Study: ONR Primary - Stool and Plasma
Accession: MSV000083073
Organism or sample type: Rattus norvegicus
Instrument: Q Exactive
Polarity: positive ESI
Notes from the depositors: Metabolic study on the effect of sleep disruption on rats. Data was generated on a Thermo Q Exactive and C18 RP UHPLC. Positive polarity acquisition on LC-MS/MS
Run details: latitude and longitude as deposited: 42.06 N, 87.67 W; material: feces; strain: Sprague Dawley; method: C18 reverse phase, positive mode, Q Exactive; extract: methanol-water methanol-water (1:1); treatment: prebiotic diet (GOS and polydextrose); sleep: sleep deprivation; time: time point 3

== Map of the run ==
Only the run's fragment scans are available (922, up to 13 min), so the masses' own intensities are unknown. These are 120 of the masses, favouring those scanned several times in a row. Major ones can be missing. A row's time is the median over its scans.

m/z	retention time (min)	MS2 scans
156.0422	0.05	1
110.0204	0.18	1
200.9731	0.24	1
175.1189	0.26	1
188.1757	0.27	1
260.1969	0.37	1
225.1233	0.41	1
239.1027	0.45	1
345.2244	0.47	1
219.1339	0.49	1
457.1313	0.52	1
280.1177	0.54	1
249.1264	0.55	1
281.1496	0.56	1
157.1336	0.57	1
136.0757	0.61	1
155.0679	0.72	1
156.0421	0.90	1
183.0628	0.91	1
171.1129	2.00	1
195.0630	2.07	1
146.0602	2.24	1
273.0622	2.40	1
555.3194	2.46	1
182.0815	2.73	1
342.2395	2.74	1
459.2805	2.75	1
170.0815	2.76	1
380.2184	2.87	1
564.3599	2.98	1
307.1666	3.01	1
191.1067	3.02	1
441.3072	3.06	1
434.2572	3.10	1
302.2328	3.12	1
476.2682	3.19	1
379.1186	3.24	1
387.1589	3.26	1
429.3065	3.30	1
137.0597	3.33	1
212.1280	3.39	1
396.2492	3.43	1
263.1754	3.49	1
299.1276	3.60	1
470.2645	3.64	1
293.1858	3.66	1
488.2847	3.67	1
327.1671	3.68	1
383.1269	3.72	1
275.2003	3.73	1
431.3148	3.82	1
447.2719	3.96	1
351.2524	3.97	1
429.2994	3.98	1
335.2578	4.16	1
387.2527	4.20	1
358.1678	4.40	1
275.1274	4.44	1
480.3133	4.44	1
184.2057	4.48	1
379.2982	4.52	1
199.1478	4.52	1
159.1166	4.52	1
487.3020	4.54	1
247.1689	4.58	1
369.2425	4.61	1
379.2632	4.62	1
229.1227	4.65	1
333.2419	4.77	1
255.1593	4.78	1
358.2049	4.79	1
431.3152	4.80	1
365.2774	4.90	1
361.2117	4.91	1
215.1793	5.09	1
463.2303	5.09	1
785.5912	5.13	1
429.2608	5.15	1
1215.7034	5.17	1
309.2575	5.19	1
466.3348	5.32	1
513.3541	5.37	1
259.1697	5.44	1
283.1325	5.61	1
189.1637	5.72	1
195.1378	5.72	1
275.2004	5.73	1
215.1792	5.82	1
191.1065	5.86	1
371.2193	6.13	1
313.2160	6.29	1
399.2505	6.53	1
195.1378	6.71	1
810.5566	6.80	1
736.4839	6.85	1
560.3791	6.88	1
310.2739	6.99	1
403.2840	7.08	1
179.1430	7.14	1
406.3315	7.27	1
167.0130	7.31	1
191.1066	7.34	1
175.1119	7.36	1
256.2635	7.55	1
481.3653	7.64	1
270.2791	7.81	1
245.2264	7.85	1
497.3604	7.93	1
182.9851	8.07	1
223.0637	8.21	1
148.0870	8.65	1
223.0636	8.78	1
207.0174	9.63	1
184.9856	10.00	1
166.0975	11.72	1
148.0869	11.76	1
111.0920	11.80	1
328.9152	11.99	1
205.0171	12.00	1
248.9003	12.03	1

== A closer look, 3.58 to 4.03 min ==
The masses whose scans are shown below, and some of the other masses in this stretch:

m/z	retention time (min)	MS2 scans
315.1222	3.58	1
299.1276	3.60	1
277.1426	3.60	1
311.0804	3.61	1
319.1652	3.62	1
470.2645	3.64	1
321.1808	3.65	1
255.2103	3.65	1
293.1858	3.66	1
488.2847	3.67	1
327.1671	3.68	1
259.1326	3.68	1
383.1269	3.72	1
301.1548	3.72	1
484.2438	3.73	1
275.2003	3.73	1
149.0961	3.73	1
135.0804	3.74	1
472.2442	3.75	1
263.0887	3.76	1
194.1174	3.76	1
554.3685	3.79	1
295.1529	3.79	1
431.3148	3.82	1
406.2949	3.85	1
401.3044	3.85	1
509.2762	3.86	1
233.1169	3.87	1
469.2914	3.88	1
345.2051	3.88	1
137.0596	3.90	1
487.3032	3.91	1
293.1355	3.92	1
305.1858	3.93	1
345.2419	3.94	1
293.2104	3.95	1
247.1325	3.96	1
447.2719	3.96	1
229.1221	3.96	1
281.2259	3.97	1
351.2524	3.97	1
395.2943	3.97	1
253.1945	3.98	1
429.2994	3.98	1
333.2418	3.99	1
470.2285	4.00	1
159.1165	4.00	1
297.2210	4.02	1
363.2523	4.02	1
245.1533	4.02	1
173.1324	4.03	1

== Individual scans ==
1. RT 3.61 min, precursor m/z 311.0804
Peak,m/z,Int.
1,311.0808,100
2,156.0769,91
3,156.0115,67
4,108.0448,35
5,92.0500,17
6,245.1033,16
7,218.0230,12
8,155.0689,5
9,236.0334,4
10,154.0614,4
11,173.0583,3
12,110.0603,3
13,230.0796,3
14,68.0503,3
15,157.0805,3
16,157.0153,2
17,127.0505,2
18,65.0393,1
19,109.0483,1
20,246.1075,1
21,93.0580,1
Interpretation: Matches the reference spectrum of Sulfadimethoxine. Formula C12H14N4O4S, ion [M+H]+, structure COc1cc(NS(=O)(=O)c2ccc(N)cc2)nc(OC)n1. Alternative with the same formula: Sulfadoxine (COc1ncnc(NS(=O)(=O)c2ccc(N)cc2)c1OC).
Annotated peaks:
- 311.0808 = C12H15N4O4S+ precursor
- 245.1033 = C12H13N4O2+
- 218.0230 = C6H8N3O4S+
- 156.0769 = C6H10N3O2+
- 156.0115 = C6H6NO2S+
- 154.0614 = C6H8N3O2+
- 127.0505 = C5H7N2O2+
- 110.0603 = C6H8NO+
- 108.0448 = C6H6NO+
- 92.0500 = C6H6N+
- 65.0393 = C5H5+

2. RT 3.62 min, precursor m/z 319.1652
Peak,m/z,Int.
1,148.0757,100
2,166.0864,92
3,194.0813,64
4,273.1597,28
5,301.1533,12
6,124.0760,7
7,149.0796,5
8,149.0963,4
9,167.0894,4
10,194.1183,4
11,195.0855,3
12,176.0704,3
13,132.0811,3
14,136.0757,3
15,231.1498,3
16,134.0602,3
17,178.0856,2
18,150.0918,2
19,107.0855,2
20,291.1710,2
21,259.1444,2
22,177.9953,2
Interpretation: Ion C17H23N2O4+, likely [M+H]+ of C17H22N2O4; structure open. (p = 0.86).
Annotated peaks:
- 273.1597 = C16H21N2O2+
- 194.0813 = C10H12NO3+
- 166.0864 = C9H12NO2+
- 149.0963 = C10H13O+
- 148.0757 = C9H10NO+
- 124.0760 = C7H10NO+

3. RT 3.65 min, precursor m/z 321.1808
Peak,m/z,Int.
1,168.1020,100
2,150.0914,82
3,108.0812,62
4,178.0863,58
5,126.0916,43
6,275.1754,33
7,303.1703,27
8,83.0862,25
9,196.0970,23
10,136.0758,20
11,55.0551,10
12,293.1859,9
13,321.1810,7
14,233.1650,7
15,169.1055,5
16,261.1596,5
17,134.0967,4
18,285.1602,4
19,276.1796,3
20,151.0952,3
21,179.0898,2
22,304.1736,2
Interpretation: Ion C17H25N2O4+, likely [M+H]+ of C17H24N2O4; structure open. (p = 0.92).
Annotated peaks:
- 321.1810 = C17H25N2O4+ precursor
- 303.1703 = C17H23N2O3+
- 293.1859 = C16H25N2O3+
- 275.1754 = C16H23N2O2+
- 261.1596 = C15H21N2O2+
- 233.1650 = C14H21N2O+
- 196.0970 = C10H14NO3+
- 178.0863 = C10H12NO2+
- 168.1020 = C9H14NO2+
- 150.0914 = C9H12NO+
- 136.0758 = C8H10NO+
- 134.0967 = C9H12N+
- 126.0916 = C7H12NO+
- 108.0812 = C7H10N+
- 83.0862 = C6H11+
- 55.0551 = C4H7+

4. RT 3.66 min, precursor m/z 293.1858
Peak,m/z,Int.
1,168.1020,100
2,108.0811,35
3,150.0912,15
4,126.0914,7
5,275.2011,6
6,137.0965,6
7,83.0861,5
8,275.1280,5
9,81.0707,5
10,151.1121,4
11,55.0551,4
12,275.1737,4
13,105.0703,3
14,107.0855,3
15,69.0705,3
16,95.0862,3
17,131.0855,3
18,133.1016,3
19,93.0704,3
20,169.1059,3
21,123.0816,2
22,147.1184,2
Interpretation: Composition C16H25N2O3+; not identified further. (p = 0.98).
Annotated peaks:
- 168.1020 = C9H14NO2+
- 151.1121 = C10H15O+
- 150.0912 = C9H12NO+
- 137.0965 = C9H13O+
- 126.0914 = C7H12NO+
- 108.0811 = C7H10N+
- 83.0861 = C6H11+
- 81.0707 = C6H9+
- 55.0551 = C4H7+

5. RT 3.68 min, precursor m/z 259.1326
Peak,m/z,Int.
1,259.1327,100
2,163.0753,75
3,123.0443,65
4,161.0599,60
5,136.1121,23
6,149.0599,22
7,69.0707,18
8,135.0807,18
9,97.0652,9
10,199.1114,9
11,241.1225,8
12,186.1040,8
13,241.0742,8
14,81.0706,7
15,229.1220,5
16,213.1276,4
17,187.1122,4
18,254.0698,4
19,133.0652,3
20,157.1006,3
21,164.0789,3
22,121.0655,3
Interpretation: Composition C16H19O3+; not identified further. (p = 0.99).
Annotated peaks:
- 259.1327 = C16H19O3+ precursor
- 241.1225 = C16H17O2+
- 229.1220 = C15H17O2+
- 213.1276 = C15H17O+
- 199.1114 = C14H15O+
- 187.1122 = C13H15O+
- 186.1040 = C13H14O+•
- 163.0753 = C10H11O2+
- 161.0599 = C10H9O2+
- 157.1006 = C12H13+
- 149.0599 = C9H9O2+
- 135.0807 = C9H11O+
- 133.0652 = C9H9O+
- 123.0443 = C7H7O2+
- 121.0655 = C8H9O+
- 97.0652 = C6H9O+
- 81.0706 = C6H9+
- 69.0707 = C5H9+

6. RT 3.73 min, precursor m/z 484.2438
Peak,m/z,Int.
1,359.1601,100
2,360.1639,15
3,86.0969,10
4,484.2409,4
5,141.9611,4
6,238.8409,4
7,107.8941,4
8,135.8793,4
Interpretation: Tentative composition C26H34N3O6+. A better scan would help confirm this. (p = 0.73).
Annotated peaks:
- 484.2409 = C26H34N3O6+ precursor
- 359.1601 = C19H23N2O5+
- 86.0969 = C5H12N+

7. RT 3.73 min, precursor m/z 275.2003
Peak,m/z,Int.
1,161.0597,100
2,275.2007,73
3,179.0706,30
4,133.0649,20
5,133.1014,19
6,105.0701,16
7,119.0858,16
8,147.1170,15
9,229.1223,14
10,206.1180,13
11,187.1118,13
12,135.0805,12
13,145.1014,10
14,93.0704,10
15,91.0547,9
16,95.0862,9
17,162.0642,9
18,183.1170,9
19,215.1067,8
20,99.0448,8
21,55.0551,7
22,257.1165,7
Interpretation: Composition C18H27O2+; not identified further. (p = 1.00).
Annotated peaks:
- 275.2007 = C18H27O2+ precursor
- 187.1118 = C13H15O+
- 161.0597 = C10H9O2+
- 147.1170 = C11H15+
- 145.1014 = C11H13+
- 135.0805 = C9H11O+
- 133.1014 = C10H13+
- 133.0649 = C9H9O+
- 119.0858 = C9H11+
- 105.0701 = C8H9+
- 99.0448 = C5H7O2+
- 95.0862 = C7H11+
- 93.0704 = C7H9+
- 91.0547 = C7H7+
- 55.0551 = C4H7+

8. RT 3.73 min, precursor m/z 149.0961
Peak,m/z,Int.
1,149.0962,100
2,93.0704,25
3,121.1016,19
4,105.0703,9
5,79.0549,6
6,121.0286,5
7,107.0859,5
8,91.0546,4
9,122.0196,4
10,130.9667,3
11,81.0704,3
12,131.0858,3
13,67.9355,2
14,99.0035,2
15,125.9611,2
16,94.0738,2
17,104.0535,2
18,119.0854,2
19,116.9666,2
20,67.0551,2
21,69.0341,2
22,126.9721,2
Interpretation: Composition C10H13O+; not identified further. (p = 1.00).
Annotated peaks:
- 149.0962 = C10H13O+ precursor
- 131.0858 = C10H11+
- 121.1016 = C9H13+
- 119.0854 = C9H11+
- 107.0859 = C8H11+
- 105.0703 = C8H9+
- 93.0704 = C7H9+
- 91.0546 = C7H7+
- 81.0704 = C6H9+
- 79.0549 = C6H7+
- 69.0341 = C4H5O+
- 67.0551 = C5H7+

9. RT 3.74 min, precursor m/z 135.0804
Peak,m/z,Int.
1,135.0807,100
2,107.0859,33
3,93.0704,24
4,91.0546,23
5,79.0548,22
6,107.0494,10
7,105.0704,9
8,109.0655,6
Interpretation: Composition C9H11O+; not identified further. (p = 1.00).
Annotated peaks:
- 135.0807 = C9H11O+ precursor
- 109.0655 = C7H9O+
- 107.0859 = C8H11+
- 107.0494 = C7H7O+
- 105.0704 = C8H9+
- 93.0704 = C7H9+
- 91.0546 = C7H7+
- 79.0548 = C6H7+

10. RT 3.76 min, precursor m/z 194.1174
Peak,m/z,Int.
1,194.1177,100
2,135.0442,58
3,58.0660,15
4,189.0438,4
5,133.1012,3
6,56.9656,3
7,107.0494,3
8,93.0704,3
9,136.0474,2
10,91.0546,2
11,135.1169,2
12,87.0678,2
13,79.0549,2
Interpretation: Tentatively (4-carboxyphenyl)methyl-trimethylazanium, C[N+](C)(C)Cc1ccc(C(=O)O)cc1 (C11H16NO2, [M]+). (p = 0.56).
Annotated peaks:
- 194.1177 = C11H16NO2+ precursor
- 135.0442 = C8H7O2+
- 133.1012 = C10H13+
- 107.0494 = C7H7O+
- 93.0704 = C7H9+
- 58.0660 = C3H8N+
Ranked candidates for C11H16NO2 [M]+:
- 0.56 (4-carboxyphenyl)methyl-trimethylazanium, C[N+](C)(C)Cc1ccc(C(=O)O)cc1
- 0.06 (3-carboxyphenyl)methyl-trimethylazanium, C[N+](C)(C)Cc1cccc(C(=O)O)c1
- 0.38 none of these

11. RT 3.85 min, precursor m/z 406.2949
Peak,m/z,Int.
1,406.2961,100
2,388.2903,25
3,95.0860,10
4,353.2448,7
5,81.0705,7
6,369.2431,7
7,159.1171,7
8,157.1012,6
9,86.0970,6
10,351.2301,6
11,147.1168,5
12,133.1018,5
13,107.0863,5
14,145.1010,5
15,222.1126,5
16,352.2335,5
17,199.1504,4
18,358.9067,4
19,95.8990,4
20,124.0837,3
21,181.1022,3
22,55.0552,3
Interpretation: Tentative composition C24H40NO4+. (p = 0.89).
Annotated peaks:
- 406.2961 = C24H40NO4+ precursor
- 222.1126 = C12H16NO3+
- 181.1022 = C14H13+
- 159.1171 = C12H15+
- 157.1012 = C12H13+
- 147.1168 = C11H15+
- 145.1010 = C11H13+
- 133.1018 = C10H13+
- 107.0863 = C8H11+
- 95.0860 = C7H11+
- 86.0970 = C5H12N+
- 81.0705 = C6H9+
- 55.0552 = C4H7+
Ranked candidates:
- 0.10 CC(CCC(=O)O)C1CCC2C3CCC4CC(O)CCC4(C)C3CC(=O)NC12C as [M+H]+
- 0.04 CC(CCC(=O)O)C1(N)CCC2C3C(=O)CC4CC(O)CCC4(C)C3CCC21C as [M+H]+
- 0.03 Bolandiol dipropionate, CCC(=O)OC1C=C2CCC3C(CCC4(C)C(OC(=O)CC)CCC34)C2CC1 as [M+NH4]+
- 0.83 none of these

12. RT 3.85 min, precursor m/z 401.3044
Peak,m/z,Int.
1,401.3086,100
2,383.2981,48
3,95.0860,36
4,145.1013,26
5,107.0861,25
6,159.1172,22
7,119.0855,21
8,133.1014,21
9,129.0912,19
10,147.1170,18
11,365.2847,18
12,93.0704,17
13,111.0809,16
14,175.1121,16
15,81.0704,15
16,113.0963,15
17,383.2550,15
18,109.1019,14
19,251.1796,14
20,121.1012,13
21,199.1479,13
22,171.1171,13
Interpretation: Mass differences fit 2 H2O to 365.2847. Small ions: 171.1171 C13H15+, 159.1172 C12H15+, 147.1170 C11H15+, 145.1013 C11H13+, 133.1014 C10H13+, 129.0912 C7H13O2+, 121.1012 C9H13+, 119.0855 C9H11+, 113.0963 C7H13O+, 111.0809 C7H11O+, 109.1019 C8H13+, 107.0861 C8H11+, 95.0860 C7H11+, 93.0704 C7H9+, 81.0704 C6H9+. No confident formula. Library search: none.

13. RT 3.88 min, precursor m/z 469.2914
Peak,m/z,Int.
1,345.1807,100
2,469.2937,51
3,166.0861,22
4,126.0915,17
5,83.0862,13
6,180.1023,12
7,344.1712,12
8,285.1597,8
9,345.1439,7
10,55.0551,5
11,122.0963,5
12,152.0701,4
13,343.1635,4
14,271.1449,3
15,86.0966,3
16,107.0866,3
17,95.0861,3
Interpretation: Tentative composition C27H42NaO5+. This ion alone may not settle the call. Much of the strong signal is not assigned to this ion.

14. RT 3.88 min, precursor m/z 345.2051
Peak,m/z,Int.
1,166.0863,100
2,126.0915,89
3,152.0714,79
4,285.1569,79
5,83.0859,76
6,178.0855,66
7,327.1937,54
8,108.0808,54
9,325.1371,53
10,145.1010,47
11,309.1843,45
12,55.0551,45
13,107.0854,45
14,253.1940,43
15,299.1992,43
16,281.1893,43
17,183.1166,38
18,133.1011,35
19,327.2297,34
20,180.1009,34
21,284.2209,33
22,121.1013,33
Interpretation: Composition C21H29O4+; not identified further. A better scan would help confirm this.

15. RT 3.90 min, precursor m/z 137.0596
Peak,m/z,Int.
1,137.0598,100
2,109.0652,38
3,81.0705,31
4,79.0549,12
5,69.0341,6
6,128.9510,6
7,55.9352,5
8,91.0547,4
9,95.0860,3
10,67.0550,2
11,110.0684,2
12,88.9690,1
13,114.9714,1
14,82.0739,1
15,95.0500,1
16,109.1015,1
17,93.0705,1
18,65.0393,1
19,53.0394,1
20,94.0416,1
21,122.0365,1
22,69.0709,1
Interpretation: Composition C8H9O2+; not identified further. (p = 1.00).
Annotated peaks:
- 137.0598 = C8H9O2+ precursor
- 109.0652 = C7H9O+
- 91.0547 = C7H7+
- 81.0705 = C6H9+
- 79.0549 = C6H7+
- 69.0341 = C4H5O+
- 67.0550 = C5H7+

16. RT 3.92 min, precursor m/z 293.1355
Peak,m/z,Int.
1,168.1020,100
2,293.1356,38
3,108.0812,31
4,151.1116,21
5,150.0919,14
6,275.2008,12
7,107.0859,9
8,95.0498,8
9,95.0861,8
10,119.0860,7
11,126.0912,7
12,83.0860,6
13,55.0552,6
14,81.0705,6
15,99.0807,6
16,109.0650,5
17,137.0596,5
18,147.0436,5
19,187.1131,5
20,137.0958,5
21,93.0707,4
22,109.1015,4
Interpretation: Tentative composition C14H22NaO5+. A better scan would help confirm this. Much of the strong signal is not assigned to this ion.

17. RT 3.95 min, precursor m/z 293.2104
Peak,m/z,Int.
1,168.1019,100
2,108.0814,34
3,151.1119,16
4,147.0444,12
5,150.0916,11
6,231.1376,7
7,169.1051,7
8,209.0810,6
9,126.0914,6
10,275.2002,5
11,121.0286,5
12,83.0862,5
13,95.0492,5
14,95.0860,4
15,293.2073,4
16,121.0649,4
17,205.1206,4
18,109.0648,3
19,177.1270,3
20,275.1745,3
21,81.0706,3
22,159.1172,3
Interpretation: Tentative composition C18H29O3+. A better scan would help confirm this. Much of the strong signal is not assigned to this ion.

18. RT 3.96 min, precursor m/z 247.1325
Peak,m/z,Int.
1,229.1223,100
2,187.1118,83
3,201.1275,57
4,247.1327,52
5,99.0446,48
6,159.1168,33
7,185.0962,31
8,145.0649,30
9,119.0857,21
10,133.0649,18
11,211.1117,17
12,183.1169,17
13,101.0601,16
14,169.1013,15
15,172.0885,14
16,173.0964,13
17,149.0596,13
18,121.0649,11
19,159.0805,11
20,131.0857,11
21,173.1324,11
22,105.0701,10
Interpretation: Composition C15H19O3+; not identified further. (p = 1.00).
Annotated peaks:
- 247.1327 = C15H19O3+ precursor
- 229.1223 = C15H17O2+
- 211.1117 = C15H15O+
- 201.1275 = C14H17O+
- 187.1118 = C13H15O+
- 185.0962 = C13H13O+
- 183.1169 = C14H15+
- 173.1324 = C13H17+
- 173.0964 = C12H13O+
- 172.0885 = C12H12O+•
- 169.1013 = C13H13+
- 159.1168 = C12H15+
- 159.0805 = C11H11O+
- 149.0596 = C9H9O2+
- 145.0649 = C10H9O+
- 133.0649 = C9H9O+
- 131.0857 = C10H11+
- 121.0649 = C8H9O+
- 119.0857 = C9H11+
- 105.0701 = C8H9+
- 101.0601 = C5H9O2+
- 99.0446 = C5H7O2+

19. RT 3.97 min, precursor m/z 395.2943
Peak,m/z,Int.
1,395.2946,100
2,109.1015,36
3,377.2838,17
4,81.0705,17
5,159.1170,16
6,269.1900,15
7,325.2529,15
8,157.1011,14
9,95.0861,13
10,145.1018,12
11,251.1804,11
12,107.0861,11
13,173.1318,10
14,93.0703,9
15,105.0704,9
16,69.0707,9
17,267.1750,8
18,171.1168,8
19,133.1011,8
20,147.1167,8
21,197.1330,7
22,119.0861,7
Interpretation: Composition C27H39O2+; not identified further. (p = 1.00).
Annotated peaks:
- 395.2946 = C27H39O2+ precursor
- 377.2838 = C27H37O+
- 325.2529 = C23H33O+
- 269.1900 = C19H25O+
- 267.1750 = C19H23O+
- 251.1804 = C19H23+
- 197.1330 = C15H17+
- 173.1318 = C13H17+
- 171.1168 = C13H15+
- 159.1170 = C12H15+
- 157.1011 = C12H13+
- 147.1167 = C11H15+
- 145.1018 = C11H13+
- 133.1011 = C10H13+
- 119.0861 = C9H11+
- 109.1015 = C8H13+
- 107.0861 = C8H11+
- 105.0704 = C8H9+
- 95.0861 = C7H11+
- 93.0703 = C7H9+
- 81.0705 = C6H9+
- 69.0707 = C5H9+

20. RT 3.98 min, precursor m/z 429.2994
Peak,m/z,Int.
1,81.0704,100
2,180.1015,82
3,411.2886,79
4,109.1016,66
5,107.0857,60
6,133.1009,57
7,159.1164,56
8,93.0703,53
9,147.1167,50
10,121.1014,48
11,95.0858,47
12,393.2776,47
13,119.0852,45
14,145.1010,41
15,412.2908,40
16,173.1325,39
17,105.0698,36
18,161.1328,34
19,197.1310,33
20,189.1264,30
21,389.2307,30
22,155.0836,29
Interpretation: Composition C27H41O4+; not identified further. (p = 1.00).
Annotated peaks:
- 411.2886 = C27H39O3+
- 173.1325 = C13H17+
- 161.1328 = C12H17+
- 159.1164 = C12H15+
- 147.1167 = C11H15+
- 145.1010 = C11H13+
- 133.1009 = C10H13+
- 121.1014 = C9H13+
- 119.0852 = C9H11+
- 109.1016 = C8H13+
- 107.0857 = C8H11+
- 105.0698 = C8H9+
- 95.0858 = C7H11+
- 93.0703 = C7H9+
- 81.0704 = C6H9+

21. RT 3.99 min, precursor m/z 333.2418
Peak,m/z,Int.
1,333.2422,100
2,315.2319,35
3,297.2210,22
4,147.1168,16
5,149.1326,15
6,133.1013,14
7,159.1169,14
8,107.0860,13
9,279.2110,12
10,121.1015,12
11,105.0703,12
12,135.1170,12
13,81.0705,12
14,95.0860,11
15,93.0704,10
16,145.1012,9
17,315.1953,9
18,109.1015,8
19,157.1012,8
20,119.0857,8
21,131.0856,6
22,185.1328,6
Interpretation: Composition C21H33O3+; not identified further. (p = 1.00).
Annotated peaks:
- 333.2422 = C21H33O3+ precursor
- 315.2319 = C21H31O2+
- 297.2210 = C21H29O+
- 279.2110 = C21H27+
- 185.1328 = C14H17+
- 159.1169 = C12H15+
- 157.1012 = C12H13+
- 149.1326 = C11H17+
- 147.1168 = C11H15+
- 145.1012 = C11H13+
- 135.1170 = C10H15+
- 133.1013 = C10H13+
- 131.0856 = C10H11+
- 121.1015 = C9H13+
- 119.0857 = C9H11+
- 109.1015 = C8H13+
- 107.0860 = C8H11+
- 105.0703 = C8H9+
- 95.0860 = C7H11+
- 93.0704 = C7H9+
- 81.0705 = C6H9+

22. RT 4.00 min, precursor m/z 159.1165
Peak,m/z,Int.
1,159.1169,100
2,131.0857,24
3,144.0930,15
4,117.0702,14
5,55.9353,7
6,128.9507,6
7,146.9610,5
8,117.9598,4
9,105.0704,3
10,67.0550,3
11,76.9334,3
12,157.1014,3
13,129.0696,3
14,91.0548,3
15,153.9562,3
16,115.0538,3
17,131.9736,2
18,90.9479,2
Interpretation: Composition C12H15+; not identified further. (p = 1.00).
Annotated peaks:
- 159.1169 = C12H15+ precursor
- 144.0930 = C11H12+•
- 131.0857 = C10H11+
- 129.0696 = C10H9+
- 117.0702 = C9H9+
- 115.0538 = C9H7+
- 105.0704 = C8H9+
- 91.0548 = C7H7+
- 67.0550 = C5H7+
Ranked candidates for C12H16O [M+H-H2O]+:
- 0.09 4,6-dimethyl-1,2,3,4-tetrahydronaphthalen-1-ol, Cc1ccc2c(c1)C(C)CCC2O
- 0.09 1,6-dimethyl-3,4-dihydro-2H-naphthalen-1-ol, Cc1ccc2c(c1)CCCC2(C)O
- 0.05 4,5-dimethyl-1,2,3,4-tetrahydronaphthalen-1-ol, Cc1cccc2c1C(C)CCC2O
- 0.03 2,2,5-trimethyl-1,3-dihydroinden-1-ol, Cc1ccc2c(c1)CC(C)(C)C2O
- 0.74 none of these

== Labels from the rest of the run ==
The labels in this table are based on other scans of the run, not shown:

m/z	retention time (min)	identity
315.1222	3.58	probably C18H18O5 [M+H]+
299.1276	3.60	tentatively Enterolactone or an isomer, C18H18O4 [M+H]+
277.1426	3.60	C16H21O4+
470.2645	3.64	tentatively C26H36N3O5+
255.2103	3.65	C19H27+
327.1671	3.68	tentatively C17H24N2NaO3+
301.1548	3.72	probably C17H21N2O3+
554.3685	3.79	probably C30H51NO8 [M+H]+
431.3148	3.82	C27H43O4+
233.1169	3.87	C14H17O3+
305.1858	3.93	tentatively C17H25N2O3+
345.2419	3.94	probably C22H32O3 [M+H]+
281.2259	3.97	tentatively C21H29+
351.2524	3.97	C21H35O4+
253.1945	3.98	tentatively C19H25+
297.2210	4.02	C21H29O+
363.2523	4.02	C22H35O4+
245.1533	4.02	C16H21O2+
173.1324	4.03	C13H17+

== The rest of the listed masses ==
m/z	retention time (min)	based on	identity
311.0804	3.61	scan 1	putatively Sulfadimethoxine or an isomer, C12H14N4O4S [M+H]+, often an added standard
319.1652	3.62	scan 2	probably C17H22N2O4 [M+H]+
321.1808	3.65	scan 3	probably C17H24N2O4 [M+H]+
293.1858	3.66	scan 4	C16H25N2O3+
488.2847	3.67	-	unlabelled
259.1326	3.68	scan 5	C16H19O3+
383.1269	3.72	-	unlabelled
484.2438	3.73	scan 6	tentatively C26H34N3O6+
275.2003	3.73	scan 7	C18H27O2+
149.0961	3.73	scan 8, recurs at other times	C10H13O+ (perhaps background, or a peak's tail)
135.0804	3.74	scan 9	C9H11O+
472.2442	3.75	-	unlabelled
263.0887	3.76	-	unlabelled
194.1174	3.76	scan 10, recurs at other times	tentatively (4-carboxyphenyl)methyl-trimethylazanium, C11H16NO2 [M]+, usually a lab contaminant (perhaps background, or a peak's tail)
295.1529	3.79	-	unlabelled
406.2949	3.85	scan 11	tentatively C24H40NO4+
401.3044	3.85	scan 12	unlabelled
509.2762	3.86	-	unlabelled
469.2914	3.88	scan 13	tentatively C27H42NaO5+ (the spectrum may be mixed)
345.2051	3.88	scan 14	probably C21H29O4+
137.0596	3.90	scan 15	C8H9O2+
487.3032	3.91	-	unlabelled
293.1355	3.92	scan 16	tentatively C14H22NaO5+ (the spectrum may be mixed)
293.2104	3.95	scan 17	tentatively C18H29O3+ (the spectrum may be mixed)
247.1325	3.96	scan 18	C15H19O3+
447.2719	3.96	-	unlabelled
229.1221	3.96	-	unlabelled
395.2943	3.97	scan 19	C27H39O2+
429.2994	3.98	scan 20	C27H41O4+
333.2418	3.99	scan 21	C21H33O3+
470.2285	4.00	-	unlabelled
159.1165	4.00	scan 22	C12H15+